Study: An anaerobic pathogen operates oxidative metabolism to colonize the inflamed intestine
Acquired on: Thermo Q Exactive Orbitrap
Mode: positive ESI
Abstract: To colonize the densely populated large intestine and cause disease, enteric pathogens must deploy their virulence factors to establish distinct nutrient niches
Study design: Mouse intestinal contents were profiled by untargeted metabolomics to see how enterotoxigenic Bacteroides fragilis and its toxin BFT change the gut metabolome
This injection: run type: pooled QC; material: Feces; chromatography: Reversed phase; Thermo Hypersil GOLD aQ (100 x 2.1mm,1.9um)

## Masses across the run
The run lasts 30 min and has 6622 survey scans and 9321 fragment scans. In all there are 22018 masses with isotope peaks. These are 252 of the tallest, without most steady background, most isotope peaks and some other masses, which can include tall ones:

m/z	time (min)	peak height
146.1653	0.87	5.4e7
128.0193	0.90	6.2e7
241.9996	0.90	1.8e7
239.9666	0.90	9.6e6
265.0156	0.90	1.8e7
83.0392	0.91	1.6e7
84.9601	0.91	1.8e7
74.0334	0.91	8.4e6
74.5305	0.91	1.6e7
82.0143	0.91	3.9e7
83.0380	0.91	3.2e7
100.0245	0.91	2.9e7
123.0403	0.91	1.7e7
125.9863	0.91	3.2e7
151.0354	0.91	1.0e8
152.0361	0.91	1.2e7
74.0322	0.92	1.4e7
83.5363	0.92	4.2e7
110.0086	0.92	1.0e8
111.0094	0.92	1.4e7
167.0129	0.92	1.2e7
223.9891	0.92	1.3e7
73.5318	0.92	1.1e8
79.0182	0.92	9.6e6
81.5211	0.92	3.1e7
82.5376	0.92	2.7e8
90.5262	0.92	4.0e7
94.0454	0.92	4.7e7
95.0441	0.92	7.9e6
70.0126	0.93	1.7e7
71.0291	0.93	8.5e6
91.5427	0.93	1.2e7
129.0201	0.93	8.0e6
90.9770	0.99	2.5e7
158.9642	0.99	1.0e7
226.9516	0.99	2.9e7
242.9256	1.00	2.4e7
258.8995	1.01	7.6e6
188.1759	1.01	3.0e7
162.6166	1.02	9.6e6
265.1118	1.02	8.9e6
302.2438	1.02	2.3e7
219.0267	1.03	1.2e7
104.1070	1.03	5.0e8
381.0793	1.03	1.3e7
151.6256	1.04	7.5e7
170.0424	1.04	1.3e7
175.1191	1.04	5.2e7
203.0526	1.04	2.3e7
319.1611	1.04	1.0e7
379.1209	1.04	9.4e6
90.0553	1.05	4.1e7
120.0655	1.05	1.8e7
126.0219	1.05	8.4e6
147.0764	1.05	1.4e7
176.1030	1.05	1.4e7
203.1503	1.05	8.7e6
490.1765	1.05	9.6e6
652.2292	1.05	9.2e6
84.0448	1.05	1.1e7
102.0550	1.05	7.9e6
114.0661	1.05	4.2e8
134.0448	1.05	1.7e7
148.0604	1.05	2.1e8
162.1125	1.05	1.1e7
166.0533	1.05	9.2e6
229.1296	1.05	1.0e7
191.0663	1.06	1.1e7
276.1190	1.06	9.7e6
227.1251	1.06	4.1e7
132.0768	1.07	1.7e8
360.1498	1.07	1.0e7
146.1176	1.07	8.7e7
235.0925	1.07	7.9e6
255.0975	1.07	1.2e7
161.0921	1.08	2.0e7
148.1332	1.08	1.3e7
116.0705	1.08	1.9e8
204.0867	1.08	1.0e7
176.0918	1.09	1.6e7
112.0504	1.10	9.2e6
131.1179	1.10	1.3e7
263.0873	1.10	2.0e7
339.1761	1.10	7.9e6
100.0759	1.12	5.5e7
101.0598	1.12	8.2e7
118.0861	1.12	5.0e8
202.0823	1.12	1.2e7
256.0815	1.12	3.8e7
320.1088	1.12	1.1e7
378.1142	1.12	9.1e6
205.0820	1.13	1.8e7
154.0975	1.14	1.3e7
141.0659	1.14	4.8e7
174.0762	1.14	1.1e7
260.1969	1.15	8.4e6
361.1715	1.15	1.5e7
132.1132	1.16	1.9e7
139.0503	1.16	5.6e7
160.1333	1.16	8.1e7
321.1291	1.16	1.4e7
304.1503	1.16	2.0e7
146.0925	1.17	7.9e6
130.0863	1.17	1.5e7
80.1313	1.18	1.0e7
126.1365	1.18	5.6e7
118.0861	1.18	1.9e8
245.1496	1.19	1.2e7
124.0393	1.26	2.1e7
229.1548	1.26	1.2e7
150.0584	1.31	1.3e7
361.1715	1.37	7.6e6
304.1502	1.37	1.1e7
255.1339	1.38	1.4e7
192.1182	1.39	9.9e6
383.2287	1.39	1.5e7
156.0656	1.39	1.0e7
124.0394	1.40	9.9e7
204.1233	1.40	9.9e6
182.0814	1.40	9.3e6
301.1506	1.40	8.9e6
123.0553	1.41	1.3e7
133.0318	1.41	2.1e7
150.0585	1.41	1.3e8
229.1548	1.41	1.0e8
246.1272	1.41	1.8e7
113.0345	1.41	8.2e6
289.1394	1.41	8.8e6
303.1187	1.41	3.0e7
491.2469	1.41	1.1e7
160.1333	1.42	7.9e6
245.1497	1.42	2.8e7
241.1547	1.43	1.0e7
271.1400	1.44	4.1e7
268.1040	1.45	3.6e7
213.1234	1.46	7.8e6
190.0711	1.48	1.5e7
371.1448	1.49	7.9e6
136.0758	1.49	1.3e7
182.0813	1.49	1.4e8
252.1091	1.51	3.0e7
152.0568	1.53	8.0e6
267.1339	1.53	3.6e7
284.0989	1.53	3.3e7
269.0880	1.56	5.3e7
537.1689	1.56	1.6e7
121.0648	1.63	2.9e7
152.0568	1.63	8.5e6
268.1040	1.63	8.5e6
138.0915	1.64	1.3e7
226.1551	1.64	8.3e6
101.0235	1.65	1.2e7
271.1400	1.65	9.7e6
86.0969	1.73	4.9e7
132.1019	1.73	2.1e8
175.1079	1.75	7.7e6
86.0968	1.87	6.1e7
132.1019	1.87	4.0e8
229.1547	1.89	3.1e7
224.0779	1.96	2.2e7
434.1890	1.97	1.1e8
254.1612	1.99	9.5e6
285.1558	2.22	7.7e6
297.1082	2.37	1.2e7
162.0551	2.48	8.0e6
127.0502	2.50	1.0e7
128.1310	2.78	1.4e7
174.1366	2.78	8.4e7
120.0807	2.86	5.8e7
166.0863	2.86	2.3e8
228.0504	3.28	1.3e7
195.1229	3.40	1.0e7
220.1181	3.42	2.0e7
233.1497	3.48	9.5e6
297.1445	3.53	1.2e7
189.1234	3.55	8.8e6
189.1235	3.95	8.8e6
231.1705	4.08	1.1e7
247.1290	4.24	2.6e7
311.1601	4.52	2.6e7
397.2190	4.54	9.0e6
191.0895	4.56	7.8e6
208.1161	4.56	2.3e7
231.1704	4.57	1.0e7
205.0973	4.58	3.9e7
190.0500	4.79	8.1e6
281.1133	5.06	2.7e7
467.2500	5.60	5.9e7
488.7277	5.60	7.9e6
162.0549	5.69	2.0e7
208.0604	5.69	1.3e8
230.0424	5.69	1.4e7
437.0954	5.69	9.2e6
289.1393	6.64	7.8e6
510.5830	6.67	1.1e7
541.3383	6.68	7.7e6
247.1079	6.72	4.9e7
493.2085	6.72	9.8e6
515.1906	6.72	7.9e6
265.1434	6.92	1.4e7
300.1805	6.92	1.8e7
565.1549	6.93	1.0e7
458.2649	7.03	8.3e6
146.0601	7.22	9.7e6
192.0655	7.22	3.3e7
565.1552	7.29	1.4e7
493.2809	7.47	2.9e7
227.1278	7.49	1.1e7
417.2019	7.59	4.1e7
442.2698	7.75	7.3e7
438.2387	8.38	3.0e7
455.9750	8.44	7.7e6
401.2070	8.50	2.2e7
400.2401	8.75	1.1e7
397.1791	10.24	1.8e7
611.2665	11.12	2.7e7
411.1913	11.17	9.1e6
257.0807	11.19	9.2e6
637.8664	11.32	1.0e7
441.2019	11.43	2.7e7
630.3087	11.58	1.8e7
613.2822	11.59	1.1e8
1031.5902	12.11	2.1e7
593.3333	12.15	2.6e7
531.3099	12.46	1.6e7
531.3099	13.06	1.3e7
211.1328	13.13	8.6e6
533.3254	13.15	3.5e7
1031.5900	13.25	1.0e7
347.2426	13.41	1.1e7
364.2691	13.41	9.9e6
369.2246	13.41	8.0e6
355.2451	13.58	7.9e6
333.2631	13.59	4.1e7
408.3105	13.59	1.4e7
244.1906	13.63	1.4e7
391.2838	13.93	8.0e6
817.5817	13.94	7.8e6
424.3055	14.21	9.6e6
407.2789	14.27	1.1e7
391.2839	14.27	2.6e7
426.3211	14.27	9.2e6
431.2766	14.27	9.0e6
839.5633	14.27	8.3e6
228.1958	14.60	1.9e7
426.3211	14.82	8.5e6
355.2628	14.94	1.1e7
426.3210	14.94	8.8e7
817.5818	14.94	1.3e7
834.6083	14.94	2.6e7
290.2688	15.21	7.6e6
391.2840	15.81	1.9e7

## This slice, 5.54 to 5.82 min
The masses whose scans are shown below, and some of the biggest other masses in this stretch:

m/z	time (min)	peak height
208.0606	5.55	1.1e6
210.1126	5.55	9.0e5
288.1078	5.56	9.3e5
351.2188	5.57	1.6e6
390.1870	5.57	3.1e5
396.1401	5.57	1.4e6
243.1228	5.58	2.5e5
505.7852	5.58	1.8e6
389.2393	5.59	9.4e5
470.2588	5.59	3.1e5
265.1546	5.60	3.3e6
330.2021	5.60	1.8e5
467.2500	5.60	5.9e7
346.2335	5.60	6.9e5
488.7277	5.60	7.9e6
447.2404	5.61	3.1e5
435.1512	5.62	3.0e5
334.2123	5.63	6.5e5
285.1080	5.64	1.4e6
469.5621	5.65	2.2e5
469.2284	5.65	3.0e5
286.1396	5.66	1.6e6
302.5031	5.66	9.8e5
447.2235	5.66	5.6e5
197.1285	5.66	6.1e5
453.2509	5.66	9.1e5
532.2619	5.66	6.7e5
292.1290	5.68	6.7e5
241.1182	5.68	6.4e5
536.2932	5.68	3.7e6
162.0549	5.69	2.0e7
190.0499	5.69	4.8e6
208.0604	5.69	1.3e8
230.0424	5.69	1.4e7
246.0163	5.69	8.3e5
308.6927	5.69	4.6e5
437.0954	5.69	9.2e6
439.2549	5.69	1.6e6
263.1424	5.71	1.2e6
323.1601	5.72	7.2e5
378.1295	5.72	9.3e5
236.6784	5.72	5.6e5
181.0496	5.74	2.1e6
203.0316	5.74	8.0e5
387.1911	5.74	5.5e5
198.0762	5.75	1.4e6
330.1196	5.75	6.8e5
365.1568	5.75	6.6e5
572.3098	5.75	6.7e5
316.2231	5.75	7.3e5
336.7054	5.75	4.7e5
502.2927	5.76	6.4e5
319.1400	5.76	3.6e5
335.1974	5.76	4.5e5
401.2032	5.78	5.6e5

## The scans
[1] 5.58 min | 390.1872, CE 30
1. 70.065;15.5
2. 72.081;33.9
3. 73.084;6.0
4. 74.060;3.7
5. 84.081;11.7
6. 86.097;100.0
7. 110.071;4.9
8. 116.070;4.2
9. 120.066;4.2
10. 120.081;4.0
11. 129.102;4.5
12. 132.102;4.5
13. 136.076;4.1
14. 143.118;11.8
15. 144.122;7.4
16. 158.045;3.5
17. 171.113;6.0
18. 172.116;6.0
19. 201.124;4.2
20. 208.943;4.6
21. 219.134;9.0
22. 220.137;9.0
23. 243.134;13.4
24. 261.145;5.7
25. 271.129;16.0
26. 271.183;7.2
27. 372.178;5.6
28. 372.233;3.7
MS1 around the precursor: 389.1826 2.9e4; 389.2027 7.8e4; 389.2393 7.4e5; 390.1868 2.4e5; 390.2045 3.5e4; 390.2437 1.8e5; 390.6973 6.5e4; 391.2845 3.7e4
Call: Tentative composition C16H28N3O8+. A better scan would help confirm this. (p = 0.78) The spectrum may be mixed.
Possible structures for C16H27N3O8 [M+H]+ (probability): Leu-Glu-Glu, CC(C)CC(N)C(=O)NC(CCC(=O)O)C(=O)NC(CCC(=O)O)C(=O)O: 0.14 | Ile-Glu-Glu, CCC(C)C(N)C(=O)NC(CCC(=O)O)C(=O)NC(CCC(=O)O)C(=O)O: 0.10 | CC(C)CC(NC(=O)CCC(N)C(=O)O)C(=O)NC(CCC(=O)O)C(=O)O: 0.09 | something else: 0.67

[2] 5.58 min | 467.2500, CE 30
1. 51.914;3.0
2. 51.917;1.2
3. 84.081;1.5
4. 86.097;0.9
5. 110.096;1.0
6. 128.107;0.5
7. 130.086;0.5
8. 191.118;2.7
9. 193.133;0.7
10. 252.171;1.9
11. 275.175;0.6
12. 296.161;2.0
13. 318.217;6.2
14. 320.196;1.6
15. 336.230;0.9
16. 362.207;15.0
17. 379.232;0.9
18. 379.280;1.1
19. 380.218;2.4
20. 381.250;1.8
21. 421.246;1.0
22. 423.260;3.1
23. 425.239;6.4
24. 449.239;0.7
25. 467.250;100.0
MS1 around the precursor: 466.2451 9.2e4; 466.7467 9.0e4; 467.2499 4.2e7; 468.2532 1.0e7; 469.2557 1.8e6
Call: Peaks explained: 425.239 C20H33N4O6+, 423.260 C21H35N4O5+, 380.218 C19H30N3O5+, 362.207 C19H28N3O4+, 318.217 C18H28N3O2+, 191.118 C11H15N2O+. Tentative composition C22H35N4O7+. (p = 0.58).
Possible structures for C22H34N4O7 [M+H]+ (probability): CC(=O)NC(CCCCN=c1ccn(CCCCC(NC(C)=O)C(=O)O)c(C)c1O)C(=O)O: 0.23 | something else: 0.77

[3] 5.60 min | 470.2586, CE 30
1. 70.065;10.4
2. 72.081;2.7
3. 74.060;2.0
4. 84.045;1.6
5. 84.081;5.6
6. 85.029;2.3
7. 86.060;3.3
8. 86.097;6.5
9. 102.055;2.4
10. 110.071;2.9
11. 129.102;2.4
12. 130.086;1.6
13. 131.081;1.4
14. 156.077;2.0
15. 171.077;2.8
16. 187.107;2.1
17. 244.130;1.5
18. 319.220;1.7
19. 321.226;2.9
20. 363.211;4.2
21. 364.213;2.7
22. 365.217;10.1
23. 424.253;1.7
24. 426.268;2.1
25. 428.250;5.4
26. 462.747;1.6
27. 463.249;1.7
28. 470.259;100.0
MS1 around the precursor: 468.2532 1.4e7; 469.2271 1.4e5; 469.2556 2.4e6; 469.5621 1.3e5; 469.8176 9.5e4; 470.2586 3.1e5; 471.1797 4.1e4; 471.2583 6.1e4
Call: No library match. Formula candidates: C19H37N5NaO7+ 0.09. Precursor loses CO2 to 426.268, CH2O2 to 424.253. By mass alone: 110.071 C5H8N3+, 86.097 C5H12N+, 86.060 C4H8NO+, 84.081 C5H10N+, 70.065 C4H8N+.

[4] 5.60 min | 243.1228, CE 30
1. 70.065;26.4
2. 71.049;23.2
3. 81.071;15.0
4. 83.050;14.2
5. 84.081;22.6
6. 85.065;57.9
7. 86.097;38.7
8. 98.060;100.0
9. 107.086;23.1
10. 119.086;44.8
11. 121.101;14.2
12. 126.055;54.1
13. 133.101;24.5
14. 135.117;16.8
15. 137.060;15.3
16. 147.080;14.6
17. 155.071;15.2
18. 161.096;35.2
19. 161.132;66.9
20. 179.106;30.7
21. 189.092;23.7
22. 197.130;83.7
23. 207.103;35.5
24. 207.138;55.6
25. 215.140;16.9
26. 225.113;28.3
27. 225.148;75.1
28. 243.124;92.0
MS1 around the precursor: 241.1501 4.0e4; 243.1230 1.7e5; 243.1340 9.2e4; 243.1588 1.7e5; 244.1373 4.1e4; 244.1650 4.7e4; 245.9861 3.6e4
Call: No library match. No formula scored well. Precursor loses 2 H2O to 207.103, CH2O2 + H2O to 179.106. By mass alone: 119.086 C9H11+, 98.060 C5H8NO+, 86.097 C5H12N+, 85.065 C5H9O+, 70.065 C4H8N+. The spectrum may be mixed.

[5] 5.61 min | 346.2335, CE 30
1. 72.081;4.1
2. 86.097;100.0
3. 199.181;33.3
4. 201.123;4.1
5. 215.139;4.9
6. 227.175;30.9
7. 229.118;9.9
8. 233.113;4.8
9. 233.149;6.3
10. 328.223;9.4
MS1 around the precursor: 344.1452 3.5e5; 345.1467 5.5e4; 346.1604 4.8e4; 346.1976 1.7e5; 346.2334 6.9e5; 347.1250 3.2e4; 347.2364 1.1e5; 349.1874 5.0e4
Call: Fragment formulas: 328.223 C16H30N3O4+, 233.149 C10H21N2O4+, 229.118 C10H17N2O4+, 227.175 C12H23N2O2+, 199.181 C11H23N2O+, 86.097 C5H12N+. [M+H]+ of C16H31N3O5; a weak lead is Leu-Leu-Thr, CC(C)CC(N)C(=O)NC(CC(C)C)C(=O)NC(C(=O)O)C(C)O or something close to it. (p = 0.50)

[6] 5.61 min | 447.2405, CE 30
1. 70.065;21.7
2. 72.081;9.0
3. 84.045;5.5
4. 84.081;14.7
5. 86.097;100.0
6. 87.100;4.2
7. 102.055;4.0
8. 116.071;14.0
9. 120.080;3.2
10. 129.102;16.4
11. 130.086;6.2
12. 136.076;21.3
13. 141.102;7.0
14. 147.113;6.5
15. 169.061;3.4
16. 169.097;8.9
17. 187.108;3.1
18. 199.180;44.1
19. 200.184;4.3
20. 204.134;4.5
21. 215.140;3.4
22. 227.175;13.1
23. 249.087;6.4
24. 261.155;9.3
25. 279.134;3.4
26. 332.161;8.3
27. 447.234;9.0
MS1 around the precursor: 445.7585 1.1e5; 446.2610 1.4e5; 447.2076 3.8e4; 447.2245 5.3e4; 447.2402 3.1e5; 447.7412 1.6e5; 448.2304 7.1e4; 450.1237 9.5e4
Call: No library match. No formula scored well. By mass alone: 136.076 C8H10NO+, 129.102 C6H13N2O+, 86.097 C5H12N+, 84.081 C5H10N+, 70.065 C4H8N+.

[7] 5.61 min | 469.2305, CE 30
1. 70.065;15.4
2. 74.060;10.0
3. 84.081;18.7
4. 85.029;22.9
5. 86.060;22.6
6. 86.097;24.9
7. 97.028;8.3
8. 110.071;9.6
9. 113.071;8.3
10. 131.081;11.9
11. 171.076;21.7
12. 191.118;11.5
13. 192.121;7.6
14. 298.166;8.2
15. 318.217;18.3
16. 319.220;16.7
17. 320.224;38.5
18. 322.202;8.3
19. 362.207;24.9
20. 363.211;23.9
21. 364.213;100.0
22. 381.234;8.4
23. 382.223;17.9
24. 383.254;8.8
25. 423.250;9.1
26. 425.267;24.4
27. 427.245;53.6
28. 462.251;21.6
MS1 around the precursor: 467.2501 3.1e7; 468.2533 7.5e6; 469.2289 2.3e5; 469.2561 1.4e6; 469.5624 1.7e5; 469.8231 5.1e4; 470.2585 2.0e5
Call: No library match. No formula scored well. By mass alone: 171.076 C7H11N2O3+, 86.097 C5H12N+, 86.060 C4H8NO+, 85.029 C4H5O2+, 84.081 C5H10N+. The spectrum may be mixed.

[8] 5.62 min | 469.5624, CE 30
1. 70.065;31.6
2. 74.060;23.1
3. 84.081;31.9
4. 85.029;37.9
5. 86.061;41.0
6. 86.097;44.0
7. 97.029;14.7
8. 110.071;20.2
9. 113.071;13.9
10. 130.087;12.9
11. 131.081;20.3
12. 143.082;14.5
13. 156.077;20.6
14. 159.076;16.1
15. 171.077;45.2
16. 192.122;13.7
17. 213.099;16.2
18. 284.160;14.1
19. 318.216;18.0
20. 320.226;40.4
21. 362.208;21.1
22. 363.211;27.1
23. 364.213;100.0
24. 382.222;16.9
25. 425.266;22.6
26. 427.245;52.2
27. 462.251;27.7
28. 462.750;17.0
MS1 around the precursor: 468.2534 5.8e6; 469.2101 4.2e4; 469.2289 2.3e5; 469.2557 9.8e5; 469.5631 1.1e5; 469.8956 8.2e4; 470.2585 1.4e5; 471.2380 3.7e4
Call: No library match. No formula scored well. By mass alone: 171.077 C7H11N2O3+, 86.097 C5H12N+, 86.061 C4H8NO+, 85.029 C4H5O2+, 84.081 C5H10N+. The spectrum may be mixed.

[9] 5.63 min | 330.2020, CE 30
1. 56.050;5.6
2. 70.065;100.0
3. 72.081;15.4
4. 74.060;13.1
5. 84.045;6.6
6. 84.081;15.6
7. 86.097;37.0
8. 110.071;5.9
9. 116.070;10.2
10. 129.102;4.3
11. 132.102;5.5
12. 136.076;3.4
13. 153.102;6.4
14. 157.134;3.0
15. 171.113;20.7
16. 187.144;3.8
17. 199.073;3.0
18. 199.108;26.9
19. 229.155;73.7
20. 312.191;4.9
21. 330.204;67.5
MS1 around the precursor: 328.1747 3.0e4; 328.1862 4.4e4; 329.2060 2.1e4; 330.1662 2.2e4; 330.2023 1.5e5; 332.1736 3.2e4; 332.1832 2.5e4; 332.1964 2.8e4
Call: Peaks explained: 229.155 C11H21N2O3+, 199.108 C9H15N2O3+, 86.097 C5H12N+, 70.065 C4H8N+. Ion C15H28N3O5+, likely [M+H]+ of C15H27N3O5; structure open. (p = 0.97).
Possible structures for C15H27N3O5 [M+H]+ (probability): Thr-Ile-Pro, CCC(C)C(NC(=O)C(N)C(C)O)C(=O)N1CCCC1C(=O)O: 0.18 | Thr-Pro-Ile, CCC(C)C(NC(=O)C1CCCN1C(=O)C(N)C(C)O)C(=O)O: 0.04 | something else: 0.78

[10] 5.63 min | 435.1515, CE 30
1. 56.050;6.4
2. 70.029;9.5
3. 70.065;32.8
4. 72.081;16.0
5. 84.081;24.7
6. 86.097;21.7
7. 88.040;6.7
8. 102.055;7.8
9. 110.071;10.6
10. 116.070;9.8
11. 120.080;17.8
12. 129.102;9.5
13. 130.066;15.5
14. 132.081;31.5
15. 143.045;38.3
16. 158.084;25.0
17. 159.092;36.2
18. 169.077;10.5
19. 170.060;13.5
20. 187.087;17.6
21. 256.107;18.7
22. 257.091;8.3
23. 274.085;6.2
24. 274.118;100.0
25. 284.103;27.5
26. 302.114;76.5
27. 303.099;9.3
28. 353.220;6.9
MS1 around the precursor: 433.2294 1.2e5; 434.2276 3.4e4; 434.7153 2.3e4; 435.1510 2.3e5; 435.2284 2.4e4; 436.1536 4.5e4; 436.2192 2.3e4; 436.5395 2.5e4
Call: Assigned ions: 302.114 C15H16N3O4+, 274.118 C14H16N3O3+, 159.092 C10H11N2+, 143.045 C5H7N2O3+. [M+H]+ of C19H22N4O8; a weak lead is NC(CC(=O)O)C(=O)NC(Cc1c[nH]c2ccccc12)C(=O)NC(CC(=O)O)C(=O)O or something close to it. (p = 0.61)

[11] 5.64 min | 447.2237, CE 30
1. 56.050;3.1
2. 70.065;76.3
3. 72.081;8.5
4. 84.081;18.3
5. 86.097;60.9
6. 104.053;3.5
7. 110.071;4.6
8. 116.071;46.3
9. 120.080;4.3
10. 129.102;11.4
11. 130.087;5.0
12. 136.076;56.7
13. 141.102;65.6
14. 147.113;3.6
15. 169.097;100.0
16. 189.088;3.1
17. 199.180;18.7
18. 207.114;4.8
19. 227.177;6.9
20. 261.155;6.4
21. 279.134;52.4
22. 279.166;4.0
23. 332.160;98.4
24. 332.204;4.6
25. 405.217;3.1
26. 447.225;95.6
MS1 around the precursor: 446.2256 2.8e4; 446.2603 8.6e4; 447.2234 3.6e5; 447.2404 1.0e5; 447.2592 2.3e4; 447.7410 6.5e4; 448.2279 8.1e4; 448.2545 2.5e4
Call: Ion C22H31N4O6+, likely [M+H]+ of C22H30N4O6; structure open. (p = 0.85).
Possible structures for C22H30N4O6 [M+H]+ (probability): CC(NC(=O)C1CCCN1)C(=O)NC(Cc1ccc(O)cc1)C(=O)N1CCCC1C(=O)O (in silico): 0.08 | CC(N)C(=O)N1CCCC1C(=O)NC(Cc1ccc(O)cc1)C(=O)N1CCCC1C(=O)O (in silico): 0.07 | something else: 0.85

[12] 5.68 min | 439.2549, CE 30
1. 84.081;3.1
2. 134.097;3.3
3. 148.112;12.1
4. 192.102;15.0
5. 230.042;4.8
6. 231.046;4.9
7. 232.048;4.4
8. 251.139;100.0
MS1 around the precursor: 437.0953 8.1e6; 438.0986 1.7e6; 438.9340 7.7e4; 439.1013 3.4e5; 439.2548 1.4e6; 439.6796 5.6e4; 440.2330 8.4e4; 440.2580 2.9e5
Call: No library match. Formula candidates: C21H35N4O6+ 0.67. If right, neutral C21H34N4O6, [M+H]+. Assuming C21H35N4O6+: fragments: 251.139 C13H19N2O3+, 192.102 C11H14NO2+, 148.112 C10H14N+.

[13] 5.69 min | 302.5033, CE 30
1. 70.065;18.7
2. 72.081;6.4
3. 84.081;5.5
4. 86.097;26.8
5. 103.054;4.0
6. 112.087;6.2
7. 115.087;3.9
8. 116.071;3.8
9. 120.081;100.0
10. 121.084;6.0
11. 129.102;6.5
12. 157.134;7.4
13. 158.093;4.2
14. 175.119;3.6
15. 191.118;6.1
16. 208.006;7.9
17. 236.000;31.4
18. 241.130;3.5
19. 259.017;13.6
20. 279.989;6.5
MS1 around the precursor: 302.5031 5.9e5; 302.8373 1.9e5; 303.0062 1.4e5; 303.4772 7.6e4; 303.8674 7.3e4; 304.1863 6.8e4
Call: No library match. No formula scored well. By mass alone: 86.097 C5H12N+, 84.081 C5H10N+, 72.081 C4H10N+, 70.065 C4H8N+.

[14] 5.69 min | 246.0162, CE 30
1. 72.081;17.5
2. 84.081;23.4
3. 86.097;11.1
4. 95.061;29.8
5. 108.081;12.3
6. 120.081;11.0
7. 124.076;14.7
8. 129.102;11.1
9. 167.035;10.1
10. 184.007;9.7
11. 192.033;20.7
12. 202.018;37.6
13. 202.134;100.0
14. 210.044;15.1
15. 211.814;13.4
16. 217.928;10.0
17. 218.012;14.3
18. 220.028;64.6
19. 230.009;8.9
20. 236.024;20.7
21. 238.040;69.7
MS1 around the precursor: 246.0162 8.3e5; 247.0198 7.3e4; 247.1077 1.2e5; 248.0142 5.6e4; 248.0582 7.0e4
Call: The ion is C10H9KNO4+. Another ion of the same compound would help confirm this. Much of the strong signal is not assigned to this ion.

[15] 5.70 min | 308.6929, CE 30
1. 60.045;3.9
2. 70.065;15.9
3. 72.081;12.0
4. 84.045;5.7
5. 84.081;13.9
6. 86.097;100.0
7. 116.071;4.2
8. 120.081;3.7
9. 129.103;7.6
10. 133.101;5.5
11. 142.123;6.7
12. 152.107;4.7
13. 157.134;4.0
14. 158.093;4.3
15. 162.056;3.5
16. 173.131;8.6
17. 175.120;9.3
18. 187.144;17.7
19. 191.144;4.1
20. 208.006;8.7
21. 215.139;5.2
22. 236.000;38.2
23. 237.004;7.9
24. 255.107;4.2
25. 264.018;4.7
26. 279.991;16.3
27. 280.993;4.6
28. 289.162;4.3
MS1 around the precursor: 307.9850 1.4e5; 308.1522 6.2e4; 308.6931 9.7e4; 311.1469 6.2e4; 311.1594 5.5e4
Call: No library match. No formula scored well. By mass alone: 86.097 C5H12N+, 84.081 C5H10N+, 84.045 C4H6NO+, 72.081 C4H10N+, 70.065 C4H8N+.

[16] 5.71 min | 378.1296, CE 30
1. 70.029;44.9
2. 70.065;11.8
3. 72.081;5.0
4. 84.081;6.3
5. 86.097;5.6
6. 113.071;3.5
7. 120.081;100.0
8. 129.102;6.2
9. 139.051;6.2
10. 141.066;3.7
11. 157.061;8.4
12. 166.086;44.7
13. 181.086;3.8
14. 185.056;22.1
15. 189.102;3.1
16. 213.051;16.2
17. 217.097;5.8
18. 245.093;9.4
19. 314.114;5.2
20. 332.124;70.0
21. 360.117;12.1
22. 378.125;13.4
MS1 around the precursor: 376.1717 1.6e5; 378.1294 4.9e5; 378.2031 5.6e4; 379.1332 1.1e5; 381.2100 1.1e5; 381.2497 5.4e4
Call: Assigned ions: 332.124 C16H18N3O5+, 213.051 C8H9N2O5+, 185.056 C7H9N2O4+, 166.086 C9H12NO2+, 120.081 C8H10N+, 70.029 C3H4NO+. Tentative composition C17H20N3O7+. (p = 0.81)

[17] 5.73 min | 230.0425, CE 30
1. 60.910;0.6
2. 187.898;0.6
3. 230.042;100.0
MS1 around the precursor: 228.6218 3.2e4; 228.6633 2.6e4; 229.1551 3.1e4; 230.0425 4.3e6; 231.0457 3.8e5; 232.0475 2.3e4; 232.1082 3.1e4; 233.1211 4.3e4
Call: Comes out with scan 14, and the two masses fit one molecule, C10H9NO4, as [M+K]+ there and [M+Na]+ here. That would make the ion C10H9NNaO4+.

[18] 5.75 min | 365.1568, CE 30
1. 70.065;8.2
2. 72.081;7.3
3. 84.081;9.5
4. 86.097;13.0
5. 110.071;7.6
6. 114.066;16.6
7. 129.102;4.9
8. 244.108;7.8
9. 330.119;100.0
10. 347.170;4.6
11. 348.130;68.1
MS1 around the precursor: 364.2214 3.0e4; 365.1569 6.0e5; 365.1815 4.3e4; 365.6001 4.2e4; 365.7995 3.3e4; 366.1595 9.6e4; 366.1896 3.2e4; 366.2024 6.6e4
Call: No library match. Formula candidates: C15H21N6O5+ 0.76. If right, neutral C15H20N6O5, [M+H]+. Assuming C15H21N6O5+: fragment formulas: 348.130 C15H18N5O5+, 330.119 C15H16N5O4+, 114.066 C4H8N3O+, 86.097 C5H12N+, 84.081 C5H10N+, 70.065 C4H8N+. Precursor loses NH3 to 348.130, H2O + NH3 to 330.119.

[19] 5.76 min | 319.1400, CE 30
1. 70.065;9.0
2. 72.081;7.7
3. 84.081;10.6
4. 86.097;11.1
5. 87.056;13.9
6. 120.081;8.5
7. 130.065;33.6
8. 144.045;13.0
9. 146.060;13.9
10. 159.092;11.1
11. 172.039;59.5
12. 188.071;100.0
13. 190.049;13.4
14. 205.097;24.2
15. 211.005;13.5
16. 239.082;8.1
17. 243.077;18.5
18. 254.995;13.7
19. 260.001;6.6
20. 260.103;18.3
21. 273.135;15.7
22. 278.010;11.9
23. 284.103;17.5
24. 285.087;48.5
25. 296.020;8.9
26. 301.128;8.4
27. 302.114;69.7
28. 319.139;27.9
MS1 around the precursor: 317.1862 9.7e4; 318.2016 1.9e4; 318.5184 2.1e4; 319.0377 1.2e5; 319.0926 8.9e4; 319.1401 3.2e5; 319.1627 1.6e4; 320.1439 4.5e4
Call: Assigned product ions: 302.114 C15H16N3O4+, 188.071 C11H10NO2+. [M+H]+ of C15H18N4O4; probably Asn-Trp, NC(=O)CC(N)C(=O)NC(Cc1c[nH]c2ccccc12)C(=O)O or a near isomer. (p = 0.71)

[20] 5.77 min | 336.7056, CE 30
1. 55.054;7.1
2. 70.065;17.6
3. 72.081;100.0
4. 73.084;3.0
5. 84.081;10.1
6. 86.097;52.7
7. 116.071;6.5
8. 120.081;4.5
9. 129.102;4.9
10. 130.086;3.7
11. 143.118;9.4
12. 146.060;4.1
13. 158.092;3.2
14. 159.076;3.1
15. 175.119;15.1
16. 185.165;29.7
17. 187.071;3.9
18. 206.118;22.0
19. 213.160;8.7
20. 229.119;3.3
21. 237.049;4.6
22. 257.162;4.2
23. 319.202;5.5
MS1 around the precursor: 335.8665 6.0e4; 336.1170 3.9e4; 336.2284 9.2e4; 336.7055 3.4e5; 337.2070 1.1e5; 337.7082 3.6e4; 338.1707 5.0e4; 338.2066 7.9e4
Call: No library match. No formula scored well. By mass alone: 86.097 C5H12N+, 84.081 C5H10N+, 72.081 C4H10N+, 70.065 C4H8N+, 55.054 C4H7+. The spectrum may be mixed.

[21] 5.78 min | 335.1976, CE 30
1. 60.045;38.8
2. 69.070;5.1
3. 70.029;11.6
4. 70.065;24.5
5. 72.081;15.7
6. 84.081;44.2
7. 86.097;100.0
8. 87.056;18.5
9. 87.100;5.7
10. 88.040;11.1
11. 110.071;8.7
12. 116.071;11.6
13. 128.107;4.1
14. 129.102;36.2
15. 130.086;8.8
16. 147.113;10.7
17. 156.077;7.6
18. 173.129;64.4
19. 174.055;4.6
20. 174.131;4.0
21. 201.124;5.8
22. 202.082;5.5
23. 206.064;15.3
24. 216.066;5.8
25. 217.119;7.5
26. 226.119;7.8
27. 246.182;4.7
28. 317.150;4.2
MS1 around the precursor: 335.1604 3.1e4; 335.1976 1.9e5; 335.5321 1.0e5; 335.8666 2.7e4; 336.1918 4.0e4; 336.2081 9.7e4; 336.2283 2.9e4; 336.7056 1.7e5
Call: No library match. No formula scored well. By mass alone: 173.129 C8H17N2O2+, 129.102 C6H13N2O+, 86.097 C5H12N+, 84.081 C5H10N+, 60.045 C2H6NO+. The spectrum may be mixed.

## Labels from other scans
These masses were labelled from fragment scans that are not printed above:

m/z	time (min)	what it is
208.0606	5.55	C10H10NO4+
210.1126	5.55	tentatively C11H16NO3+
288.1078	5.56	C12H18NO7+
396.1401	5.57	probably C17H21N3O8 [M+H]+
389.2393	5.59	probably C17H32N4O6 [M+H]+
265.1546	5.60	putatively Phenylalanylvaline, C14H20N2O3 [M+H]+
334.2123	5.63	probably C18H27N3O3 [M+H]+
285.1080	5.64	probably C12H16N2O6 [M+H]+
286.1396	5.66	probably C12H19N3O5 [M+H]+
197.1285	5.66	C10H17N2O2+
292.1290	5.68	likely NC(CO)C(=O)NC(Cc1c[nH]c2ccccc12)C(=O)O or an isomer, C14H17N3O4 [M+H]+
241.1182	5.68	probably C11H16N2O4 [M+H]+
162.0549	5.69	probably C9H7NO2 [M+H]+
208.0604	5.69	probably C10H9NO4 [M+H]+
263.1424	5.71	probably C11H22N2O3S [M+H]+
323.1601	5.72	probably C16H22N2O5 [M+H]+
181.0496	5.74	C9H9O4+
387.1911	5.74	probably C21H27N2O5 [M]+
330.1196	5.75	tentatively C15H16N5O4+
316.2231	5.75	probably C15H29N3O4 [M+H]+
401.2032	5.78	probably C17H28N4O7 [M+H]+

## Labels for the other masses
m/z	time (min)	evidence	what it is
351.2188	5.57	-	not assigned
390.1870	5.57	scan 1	tentatively C16H28N3O8+ (the spectrum may be mixed)
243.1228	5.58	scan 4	not assigned
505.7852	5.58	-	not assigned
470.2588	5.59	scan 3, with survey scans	probably an isotope peak of 467.2500
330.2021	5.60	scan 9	probably C15H27N3O5 [M+H]+
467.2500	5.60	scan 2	tentatively C22H35N4O7+
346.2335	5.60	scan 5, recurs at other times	tentatively Leu-Leu-Thr or an isomer, C16H31N3O5 [M+H]+ (perhaps background, or a peak's tail)
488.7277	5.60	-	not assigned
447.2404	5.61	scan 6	not assigned
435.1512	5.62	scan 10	tentatively NC(CC(=O)O)C(=O)NC(Cc1c[nH]c2ccccc12)C(=O)NC(CC(=O)O)C(=O)O or an isomer, C19H22N4O8 [M+H]+
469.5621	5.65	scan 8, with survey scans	probably an isotope peak of 469.2284
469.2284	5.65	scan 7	not assigned
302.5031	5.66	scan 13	not assigned
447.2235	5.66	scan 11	probably C22H30N4O6 [M+H]+
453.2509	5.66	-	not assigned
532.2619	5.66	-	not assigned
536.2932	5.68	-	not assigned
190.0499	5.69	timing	probably [M+H-H2O]+ of the molecule that gives 208.0604 (C10H9NO4)
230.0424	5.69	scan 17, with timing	probably [M+Na]+ of the molecule that gives 208.0604 (C10H9NO4)
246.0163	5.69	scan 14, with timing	probably [M+K]+ of the molecule that gives 208.0604 (C10H9NO4)
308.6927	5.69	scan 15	not assigned
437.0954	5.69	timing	probably [2M+Na]+ of the molecule that gives 208.0604 (C10H9NO4)
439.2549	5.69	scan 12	not assigned
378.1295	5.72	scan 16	tentatively C17H20N3O7+
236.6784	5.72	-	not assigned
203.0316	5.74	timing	probably [M+Na]+ of the molecule that gives 181.0496 (C9H8O4)
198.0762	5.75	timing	probably [M+NH4]+ of the molecule that gives 181.0496 (C9H8O4)
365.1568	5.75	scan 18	not assigned
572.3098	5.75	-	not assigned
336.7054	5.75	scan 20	not assigned
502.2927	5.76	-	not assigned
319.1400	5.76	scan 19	likely Asn-Trp or an isomer, C15H18N4O4 [M+H]+
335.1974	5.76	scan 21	not assigned

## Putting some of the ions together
- At 5.69 min, 5 masses probably come from one molecule, C10H9NO4: 208.0604 [M+H]+, 230.0424 [M+Na]+, 246.0163 [M+K]+, 190.0499 [M+H-H2O]+ and 437.0954 [2M+Na]+.
- At 5.74 min, 3 masses probably come from one molecule, C9H8O4: 181.0496 [M+H]+, 203.0316 [M+Na]+ and 198.0762 [M+NH4]+.